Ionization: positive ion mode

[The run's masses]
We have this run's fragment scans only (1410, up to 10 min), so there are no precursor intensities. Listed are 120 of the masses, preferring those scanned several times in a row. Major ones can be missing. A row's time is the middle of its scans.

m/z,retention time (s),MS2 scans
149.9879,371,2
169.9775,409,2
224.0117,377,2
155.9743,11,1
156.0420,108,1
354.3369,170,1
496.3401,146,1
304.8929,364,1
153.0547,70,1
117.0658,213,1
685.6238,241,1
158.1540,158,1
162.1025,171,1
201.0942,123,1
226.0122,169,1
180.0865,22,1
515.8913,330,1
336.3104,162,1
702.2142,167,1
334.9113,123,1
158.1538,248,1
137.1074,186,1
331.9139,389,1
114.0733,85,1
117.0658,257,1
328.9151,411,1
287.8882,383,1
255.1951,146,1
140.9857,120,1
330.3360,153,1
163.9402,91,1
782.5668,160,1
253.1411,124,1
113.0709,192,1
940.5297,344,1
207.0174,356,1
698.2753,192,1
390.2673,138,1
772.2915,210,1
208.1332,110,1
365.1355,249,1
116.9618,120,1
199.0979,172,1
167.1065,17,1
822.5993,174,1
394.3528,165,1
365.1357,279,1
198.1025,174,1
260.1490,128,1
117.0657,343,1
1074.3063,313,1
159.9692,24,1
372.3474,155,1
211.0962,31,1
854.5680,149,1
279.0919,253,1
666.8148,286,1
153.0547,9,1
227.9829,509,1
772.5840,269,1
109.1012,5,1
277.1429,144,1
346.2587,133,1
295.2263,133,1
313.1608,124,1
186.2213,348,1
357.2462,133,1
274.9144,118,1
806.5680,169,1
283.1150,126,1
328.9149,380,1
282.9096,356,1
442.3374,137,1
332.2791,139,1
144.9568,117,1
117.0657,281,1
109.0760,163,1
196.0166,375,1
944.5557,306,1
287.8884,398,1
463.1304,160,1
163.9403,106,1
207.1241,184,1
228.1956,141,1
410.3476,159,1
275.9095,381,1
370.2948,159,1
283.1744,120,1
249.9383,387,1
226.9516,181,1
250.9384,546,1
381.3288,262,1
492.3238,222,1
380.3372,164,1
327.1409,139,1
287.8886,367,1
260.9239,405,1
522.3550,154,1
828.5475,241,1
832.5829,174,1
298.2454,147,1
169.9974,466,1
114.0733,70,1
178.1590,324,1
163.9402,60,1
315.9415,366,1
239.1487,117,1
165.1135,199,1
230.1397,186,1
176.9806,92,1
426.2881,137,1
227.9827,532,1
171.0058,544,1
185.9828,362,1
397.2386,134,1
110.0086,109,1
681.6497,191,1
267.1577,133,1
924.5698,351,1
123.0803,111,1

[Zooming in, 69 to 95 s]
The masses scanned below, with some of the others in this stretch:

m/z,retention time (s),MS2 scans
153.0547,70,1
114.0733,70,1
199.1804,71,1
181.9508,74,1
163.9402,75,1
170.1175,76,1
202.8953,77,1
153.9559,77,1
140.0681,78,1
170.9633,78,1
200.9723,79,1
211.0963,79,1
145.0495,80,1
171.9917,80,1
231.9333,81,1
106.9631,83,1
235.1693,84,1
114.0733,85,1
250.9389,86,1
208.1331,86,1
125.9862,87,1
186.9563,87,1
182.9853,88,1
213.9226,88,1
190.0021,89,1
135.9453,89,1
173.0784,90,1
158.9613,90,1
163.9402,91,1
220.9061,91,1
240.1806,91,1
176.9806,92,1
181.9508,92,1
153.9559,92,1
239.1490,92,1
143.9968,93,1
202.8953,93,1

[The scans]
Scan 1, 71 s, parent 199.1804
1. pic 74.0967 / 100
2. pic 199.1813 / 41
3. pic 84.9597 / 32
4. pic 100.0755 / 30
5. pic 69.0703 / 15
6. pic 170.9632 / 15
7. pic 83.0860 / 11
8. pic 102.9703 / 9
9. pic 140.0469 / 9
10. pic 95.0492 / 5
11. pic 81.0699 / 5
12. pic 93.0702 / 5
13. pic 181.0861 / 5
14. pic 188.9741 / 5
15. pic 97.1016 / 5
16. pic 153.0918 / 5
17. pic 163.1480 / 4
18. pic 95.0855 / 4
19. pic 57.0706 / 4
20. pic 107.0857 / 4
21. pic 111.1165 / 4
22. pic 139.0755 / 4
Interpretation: Ion C11H23N2O+, likely [M+H]+ of C11H22N2O; structure open. Likely class: Organic carbonic acids and derivatives.
Chance of each structure for C11H22N2O [M+H]+:
- 3-cyclohexyl-1,1-diethylurea, CCN(CC)C(=O)NC1CCCCC1, p=0.30
- other, p=0.70

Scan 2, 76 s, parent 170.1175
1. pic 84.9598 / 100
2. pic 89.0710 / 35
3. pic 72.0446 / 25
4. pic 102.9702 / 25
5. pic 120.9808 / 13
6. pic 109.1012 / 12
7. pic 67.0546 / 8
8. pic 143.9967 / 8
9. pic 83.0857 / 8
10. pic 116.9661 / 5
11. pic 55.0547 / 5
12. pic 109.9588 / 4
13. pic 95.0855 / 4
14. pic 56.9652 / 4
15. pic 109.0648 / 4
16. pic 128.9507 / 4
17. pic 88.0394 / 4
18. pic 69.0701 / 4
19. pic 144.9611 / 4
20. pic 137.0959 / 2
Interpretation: Tentative composition C9H16NO2+. Some main peaks are unassigned, so the spectrum may be mixed.

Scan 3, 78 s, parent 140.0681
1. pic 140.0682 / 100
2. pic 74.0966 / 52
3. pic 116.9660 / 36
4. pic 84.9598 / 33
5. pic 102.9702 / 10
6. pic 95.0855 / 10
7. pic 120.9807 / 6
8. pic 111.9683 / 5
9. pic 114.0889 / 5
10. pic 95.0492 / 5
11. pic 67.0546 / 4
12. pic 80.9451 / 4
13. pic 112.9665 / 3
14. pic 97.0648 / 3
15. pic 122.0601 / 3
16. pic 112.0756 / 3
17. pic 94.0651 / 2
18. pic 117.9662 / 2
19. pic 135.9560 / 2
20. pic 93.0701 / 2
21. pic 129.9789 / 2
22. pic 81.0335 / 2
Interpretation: The ion is C5H11NNaO2+. Possibly formed in the source. Some main peaks are unassigned, so the spectrum may be mixed.

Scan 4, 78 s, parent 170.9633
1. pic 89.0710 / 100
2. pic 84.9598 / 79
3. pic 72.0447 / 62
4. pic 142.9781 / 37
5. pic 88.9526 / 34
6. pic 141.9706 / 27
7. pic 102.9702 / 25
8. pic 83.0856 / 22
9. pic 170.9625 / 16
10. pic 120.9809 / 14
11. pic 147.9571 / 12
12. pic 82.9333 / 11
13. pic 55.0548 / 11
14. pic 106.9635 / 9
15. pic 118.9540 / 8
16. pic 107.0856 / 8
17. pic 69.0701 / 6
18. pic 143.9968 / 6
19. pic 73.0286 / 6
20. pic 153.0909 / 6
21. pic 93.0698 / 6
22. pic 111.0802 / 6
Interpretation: No formula scored well. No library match.

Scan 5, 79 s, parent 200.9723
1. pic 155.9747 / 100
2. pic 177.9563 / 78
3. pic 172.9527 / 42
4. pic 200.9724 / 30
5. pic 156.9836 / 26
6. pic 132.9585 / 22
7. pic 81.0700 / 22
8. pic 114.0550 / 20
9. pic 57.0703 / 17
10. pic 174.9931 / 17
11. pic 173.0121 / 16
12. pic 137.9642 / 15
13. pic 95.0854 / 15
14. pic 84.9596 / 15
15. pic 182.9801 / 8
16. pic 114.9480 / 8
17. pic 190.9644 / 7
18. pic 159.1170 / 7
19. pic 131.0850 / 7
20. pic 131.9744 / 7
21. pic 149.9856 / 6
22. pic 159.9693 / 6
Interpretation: Likely inorganic or metal-containing ion.

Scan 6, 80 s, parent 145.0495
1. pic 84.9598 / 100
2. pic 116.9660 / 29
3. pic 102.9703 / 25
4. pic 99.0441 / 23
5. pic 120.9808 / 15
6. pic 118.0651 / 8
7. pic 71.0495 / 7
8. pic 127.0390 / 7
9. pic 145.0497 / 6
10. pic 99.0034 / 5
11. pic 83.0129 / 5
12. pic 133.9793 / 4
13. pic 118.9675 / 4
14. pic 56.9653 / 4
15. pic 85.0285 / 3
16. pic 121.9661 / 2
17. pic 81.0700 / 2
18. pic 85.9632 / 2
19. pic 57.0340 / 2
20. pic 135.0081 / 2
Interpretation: Losses from the precursor: CH2O2 to 99.0441. Fragment formulas: 127.0390 C6H7O3+, 99.0441 C5H7O2+, 83.0129 C4H3O2+, 71.0495 C4H7O+. Tentative composition C6H9O4+. Some main peaks are unassigned, so the spectrum may be mixed.

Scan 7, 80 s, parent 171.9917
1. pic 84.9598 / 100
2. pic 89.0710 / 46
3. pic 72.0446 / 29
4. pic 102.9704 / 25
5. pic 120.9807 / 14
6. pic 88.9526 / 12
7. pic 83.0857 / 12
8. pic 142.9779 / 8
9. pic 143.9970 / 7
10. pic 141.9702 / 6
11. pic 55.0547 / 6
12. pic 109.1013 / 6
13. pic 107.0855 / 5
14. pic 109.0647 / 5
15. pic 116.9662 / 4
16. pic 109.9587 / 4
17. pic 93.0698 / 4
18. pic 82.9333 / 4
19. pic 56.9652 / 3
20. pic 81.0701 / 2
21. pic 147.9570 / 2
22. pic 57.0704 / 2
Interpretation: No formula scored well. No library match.

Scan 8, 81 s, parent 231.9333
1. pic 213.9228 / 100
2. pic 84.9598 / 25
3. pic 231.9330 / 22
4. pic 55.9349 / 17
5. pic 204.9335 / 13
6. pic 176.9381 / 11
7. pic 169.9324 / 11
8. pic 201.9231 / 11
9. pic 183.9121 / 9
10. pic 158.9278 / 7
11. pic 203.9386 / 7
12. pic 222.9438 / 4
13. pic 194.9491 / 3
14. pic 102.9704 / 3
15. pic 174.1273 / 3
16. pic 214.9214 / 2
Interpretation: Likely inorganic or metal-containing ion.

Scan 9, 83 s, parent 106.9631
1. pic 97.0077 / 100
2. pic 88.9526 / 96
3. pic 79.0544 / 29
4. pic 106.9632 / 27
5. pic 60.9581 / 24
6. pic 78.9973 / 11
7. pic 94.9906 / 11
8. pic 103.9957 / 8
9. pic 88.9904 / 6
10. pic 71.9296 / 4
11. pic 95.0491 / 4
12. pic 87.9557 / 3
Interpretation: Losses from the precursor: H2O to 88.9526, CH2O2 to 60.9581. No formula scored well. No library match.

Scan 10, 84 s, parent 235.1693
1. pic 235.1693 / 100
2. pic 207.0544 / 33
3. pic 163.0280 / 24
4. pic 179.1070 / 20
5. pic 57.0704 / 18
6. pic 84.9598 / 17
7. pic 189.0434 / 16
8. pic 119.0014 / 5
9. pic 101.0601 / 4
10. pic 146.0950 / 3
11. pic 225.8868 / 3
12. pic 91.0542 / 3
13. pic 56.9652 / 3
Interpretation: Losses from the precursor: C4H8 to 179.1070. Tentative composition C15H23O2+.

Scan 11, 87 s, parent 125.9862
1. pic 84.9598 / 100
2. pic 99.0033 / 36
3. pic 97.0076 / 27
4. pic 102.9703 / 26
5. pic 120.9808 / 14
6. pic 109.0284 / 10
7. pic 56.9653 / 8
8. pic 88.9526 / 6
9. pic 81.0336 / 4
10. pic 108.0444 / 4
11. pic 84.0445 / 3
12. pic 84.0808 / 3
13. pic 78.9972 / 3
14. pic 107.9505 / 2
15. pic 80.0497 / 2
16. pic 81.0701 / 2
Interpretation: Probably not a sample metabolite as such: calcium adduct ion, CaC3H4NO2+.

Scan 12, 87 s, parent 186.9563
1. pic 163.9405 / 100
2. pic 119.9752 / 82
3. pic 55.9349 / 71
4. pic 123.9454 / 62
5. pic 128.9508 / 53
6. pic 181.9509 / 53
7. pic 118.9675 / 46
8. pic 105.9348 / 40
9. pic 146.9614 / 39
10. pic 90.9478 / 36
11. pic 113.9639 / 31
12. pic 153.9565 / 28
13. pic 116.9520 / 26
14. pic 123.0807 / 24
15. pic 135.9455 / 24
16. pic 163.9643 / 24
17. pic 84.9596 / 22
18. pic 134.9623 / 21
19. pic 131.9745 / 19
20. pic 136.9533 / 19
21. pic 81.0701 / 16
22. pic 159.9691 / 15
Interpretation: Likely inorganic or metal-containing ion.

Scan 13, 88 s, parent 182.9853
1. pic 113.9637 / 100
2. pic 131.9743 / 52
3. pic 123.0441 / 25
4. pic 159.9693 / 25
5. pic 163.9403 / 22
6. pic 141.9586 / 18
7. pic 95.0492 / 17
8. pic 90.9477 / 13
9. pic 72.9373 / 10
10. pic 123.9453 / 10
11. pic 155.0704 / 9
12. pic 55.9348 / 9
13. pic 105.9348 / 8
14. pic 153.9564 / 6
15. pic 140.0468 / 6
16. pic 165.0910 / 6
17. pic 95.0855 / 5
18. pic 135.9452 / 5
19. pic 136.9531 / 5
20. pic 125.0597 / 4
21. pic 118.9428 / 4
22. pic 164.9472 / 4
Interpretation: Probably not a sample metabolite as such: iron adduct ion, FeC5H7N2O2+.

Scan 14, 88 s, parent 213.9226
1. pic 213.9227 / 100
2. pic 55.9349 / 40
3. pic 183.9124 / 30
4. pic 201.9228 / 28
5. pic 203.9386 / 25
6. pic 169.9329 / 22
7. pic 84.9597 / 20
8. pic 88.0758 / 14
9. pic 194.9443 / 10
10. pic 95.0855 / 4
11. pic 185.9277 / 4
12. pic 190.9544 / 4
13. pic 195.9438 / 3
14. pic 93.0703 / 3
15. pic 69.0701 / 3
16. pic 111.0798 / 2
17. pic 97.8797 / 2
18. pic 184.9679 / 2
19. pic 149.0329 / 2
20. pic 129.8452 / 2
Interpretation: Likely inorganic or metal-containing ion.

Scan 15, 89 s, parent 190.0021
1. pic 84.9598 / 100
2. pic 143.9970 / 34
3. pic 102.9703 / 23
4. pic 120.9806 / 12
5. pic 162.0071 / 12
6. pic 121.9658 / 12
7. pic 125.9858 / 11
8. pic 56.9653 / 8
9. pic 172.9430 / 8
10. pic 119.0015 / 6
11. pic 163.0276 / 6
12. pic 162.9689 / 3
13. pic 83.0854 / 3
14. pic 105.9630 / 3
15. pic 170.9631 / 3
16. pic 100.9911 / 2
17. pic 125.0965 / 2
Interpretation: Likely inorganic or metal-containing ion.

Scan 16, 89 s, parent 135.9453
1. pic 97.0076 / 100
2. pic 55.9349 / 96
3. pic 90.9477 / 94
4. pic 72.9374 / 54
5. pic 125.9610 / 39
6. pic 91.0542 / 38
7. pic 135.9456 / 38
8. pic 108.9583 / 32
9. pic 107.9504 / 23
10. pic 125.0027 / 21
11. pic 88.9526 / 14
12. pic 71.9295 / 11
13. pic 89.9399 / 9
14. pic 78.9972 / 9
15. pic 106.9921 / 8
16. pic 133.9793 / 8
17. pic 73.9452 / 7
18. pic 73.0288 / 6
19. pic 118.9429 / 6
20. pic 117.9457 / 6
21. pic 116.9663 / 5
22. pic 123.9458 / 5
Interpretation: Likely inorganic or metal-containing ion.

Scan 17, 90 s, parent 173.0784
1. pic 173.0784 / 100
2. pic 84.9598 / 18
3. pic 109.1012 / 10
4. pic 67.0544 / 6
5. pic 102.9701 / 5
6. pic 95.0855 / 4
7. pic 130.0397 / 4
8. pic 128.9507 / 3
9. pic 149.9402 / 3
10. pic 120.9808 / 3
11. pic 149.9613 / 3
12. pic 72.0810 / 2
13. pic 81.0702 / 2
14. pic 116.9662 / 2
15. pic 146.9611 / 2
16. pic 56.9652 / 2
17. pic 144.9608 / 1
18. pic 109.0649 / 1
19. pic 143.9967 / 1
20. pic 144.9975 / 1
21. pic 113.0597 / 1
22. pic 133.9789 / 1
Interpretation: The ion is C6H14NaO4+. This ion alone may not settle the call.

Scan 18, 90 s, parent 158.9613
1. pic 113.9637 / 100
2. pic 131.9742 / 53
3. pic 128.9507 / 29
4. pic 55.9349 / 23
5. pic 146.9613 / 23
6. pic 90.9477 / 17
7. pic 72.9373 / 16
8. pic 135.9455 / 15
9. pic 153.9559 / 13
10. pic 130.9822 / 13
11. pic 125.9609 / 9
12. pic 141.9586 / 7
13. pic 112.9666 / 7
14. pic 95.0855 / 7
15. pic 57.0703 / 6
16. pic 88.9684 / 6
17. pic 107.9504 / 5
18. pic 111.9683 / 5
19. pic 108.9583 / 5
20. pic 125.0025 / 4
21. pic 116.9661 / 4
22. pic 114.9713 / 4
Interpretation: Likely salt cluster ion.

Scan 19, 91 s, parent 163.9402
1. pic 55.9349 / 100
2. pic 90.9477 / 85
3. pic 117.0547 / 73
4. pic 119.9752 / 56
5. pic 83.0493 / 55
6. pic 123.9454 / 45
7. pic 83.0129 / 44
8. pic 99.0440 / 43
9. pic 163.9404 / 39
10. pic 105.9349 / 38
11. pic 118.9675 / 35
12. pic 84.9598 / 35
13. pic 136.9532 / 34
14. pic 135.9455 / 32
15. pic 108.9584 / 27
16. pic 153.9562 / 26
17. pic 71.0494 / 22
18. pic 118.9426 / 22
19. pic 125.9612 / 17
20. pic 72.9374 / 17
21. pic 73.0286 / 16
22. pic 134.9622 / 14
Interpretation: Probably not a sample metabolite as such: iron adduct ion, FeC2H4O5+.

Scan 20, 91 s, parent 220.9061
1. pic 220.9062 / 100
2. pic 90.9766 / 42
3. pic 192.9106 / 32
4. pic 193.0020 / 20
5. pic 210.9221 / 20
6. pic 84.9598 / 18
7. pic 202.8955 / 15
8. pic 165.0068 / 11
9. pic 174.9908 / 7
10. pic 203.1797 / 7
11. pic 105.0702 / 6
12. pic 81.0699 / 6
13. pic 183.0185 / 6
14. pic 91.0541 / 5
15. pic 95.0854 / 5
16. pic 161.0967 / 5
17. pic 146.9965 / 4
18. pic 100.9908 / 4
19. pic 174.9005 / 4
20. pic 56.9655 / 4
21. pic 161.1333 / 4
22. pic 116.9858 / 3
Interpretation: Losses from the precursor: H2O to 202.8955, CO to 192.9106, CH2O2 to 174.9005. No formula scored well. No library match.

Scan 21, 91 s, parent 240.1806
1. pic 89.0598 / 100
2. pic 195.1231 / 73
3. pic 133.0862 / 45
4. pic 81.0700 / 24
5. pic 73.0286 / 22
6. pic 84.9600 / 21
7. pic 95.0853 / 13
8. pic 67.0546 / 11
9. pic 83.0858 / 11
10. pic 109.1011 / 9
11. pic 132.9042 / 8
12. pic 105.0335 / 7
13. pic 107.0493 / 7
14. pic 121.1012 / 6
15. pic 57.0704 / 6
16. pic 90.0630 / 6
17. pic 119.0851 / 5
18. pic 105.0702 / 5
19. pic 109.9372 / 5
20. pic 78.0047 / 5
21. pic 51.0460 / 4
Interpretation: Ion C10H26NO5+, likely [M+NH4]+ of C10H22O5; structure open. Likely class: Organooxygen compounds.
Chance of each structure for C10H22O5 [M+NH4]+:
- 3,6,9,12-Tetraoxatetradecan-1-ol, CCOCCOCCOCCOCCO, p=0.62
- other, p=0.38

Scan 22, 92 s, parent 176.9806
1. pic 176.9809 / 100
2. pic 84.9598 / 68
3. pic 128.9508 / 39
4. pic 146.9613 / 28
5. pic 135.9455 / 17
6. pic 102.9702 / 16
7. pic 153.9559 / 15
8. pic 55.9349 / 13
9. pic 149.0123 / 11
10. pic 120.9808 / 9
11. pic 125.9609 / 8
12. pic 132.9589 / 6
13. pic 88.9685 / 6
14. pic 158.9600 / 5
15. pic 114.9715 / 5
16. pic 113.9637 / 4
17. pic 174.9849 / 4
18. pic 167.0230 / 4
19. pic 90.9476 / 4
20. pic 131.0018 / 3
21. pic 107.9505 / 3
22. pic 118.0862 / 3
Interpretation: Likely inorganic or metal-containing ion.

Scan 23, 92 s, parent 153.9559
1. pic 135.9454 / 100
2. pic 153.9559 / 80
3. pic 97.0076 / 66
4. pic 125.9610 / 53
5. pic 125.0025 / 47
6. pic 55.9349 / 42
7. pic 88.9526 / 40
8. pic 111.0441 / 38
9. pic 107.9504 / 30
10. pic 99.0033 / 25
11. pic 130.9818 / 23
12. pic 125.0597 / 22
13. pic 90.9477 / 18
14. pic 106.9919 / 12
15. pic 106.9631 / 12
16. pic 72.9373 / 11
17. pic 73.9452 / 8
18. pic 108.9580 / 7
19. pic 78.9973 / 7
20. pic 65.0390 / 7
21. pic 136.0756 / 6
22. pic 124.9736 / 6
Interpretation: Likely inorganic or metal-containing ion.

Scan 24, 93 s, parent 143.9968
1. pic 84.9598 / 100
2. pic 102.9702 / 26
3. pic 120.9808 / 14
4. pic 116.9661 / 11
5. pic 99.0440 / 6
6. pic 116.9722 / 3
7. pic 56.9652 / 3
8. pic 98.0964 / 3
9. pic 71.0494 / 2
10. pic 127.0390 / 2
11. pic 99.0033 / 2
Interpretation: Probably not a sample metabolite as such: calcium adduct ion, CaC4H5N2Na+.

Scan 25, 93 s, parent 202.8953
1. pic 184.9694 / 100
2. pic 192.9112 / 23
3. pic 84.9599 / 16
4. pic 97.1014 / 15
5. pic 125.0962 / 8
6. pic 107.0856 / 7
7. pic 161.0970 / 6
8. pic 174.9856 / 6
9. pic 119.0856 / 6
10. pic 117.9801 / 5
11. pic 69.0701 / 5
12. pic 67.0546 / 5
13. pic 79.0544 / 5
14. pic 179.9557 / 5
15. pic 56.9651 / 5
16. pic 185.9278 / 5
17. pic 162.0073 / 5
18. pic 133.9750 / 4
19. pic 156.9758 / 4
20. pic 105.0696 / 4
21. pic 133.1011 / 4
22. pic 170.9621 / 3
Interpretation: No formula scored well. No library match.

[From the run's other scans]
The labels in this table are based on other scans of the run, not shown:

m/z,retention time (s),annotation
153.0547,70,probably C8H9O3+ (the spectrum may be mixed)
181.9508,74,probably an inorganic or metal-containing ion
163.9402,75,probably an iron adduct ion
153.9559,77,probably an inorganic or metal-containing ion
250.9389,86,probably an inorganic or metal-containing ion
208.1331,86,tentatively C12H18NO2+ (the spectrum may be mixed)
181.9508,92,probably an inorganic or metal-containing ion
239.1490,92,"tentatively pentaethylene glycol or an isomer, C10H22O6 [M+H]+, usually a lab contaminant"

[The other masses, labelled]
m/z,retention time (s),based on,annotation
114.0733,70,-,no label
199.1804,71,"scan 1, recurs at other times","probably C11H22N2O [M+H]+ (perhaps background, or a peak's tail)"
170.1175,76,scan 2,tentatively C9H16NO2+ (the spectrum may be mixed)
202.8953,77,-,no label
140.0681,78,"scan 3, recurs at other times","probably C5H11NNaO2+ (the spectrum may be mixed) (perhaps background, or a peak's tail)"
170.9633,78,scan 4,no label
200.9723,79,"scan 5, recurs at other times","probably an inorganic or metal-containing ion (perhaps background, or a peak's tail)"
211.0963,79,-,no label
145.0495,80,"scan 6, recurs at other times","tentatively C6H9O4+ (the spectrum may be mixed) (perhaps background, or a peak's tail)"
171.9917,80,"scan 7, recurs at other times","no label (perhaps background, or a peak's tail)"
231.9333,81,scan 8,probably an inorganic or metal-containing ion
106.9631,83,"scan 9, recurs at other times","no label (perhaps background, or a peak's tail)"
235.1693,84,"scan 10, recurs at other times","tentatively C15H23O2+ (perhaps background, or a peak's tail)"
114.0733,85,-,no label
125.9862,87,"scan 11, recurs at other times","probably a calcium adduct ion (perhaps background, or a peak's tail)"
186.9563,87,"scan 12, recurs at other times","probably an inorganic or metal-containing ion (perhaps background, or a peak's tail)"
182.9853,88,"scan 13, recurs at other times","probably an iron adduct ion (perhaps background, or a peak's tail)"
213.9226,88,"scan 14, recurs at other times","probably an inorganic or metal-containing ion (perhaps background, or a peak's tail)"
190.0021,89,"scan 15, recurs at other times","probably an inorganic or metal-containing ion (perhaps background, or a peak's tail)"
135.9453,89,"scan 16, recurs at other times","probably an inorganic or metal-containing ion (perhaps background, or a peak's tail)"
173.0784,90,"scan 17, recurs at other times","probably C6H14NaO4+ (perhaps background, or a peak's tail)"
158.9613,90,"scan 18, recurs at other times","probably a salt cluster ion (perhaps background, or a peak's tail)"
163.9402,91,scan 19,probably an iron adduct ion
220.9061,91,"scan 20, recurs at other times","no label (perhaps background, or a peak's tail)"
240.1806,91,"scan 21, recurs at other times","probably C10H22O5 [M+NH4]+ (perhaps background, or a peak's tail)"
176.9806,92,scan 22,probably an inorganic or metal-containing ion
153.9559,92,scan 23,probably an inorganic or metal-containing ion
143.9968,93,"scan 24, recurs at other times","probably a calcium adduct ion (perhaps background, or a peak's tail)"
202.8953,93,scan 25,no label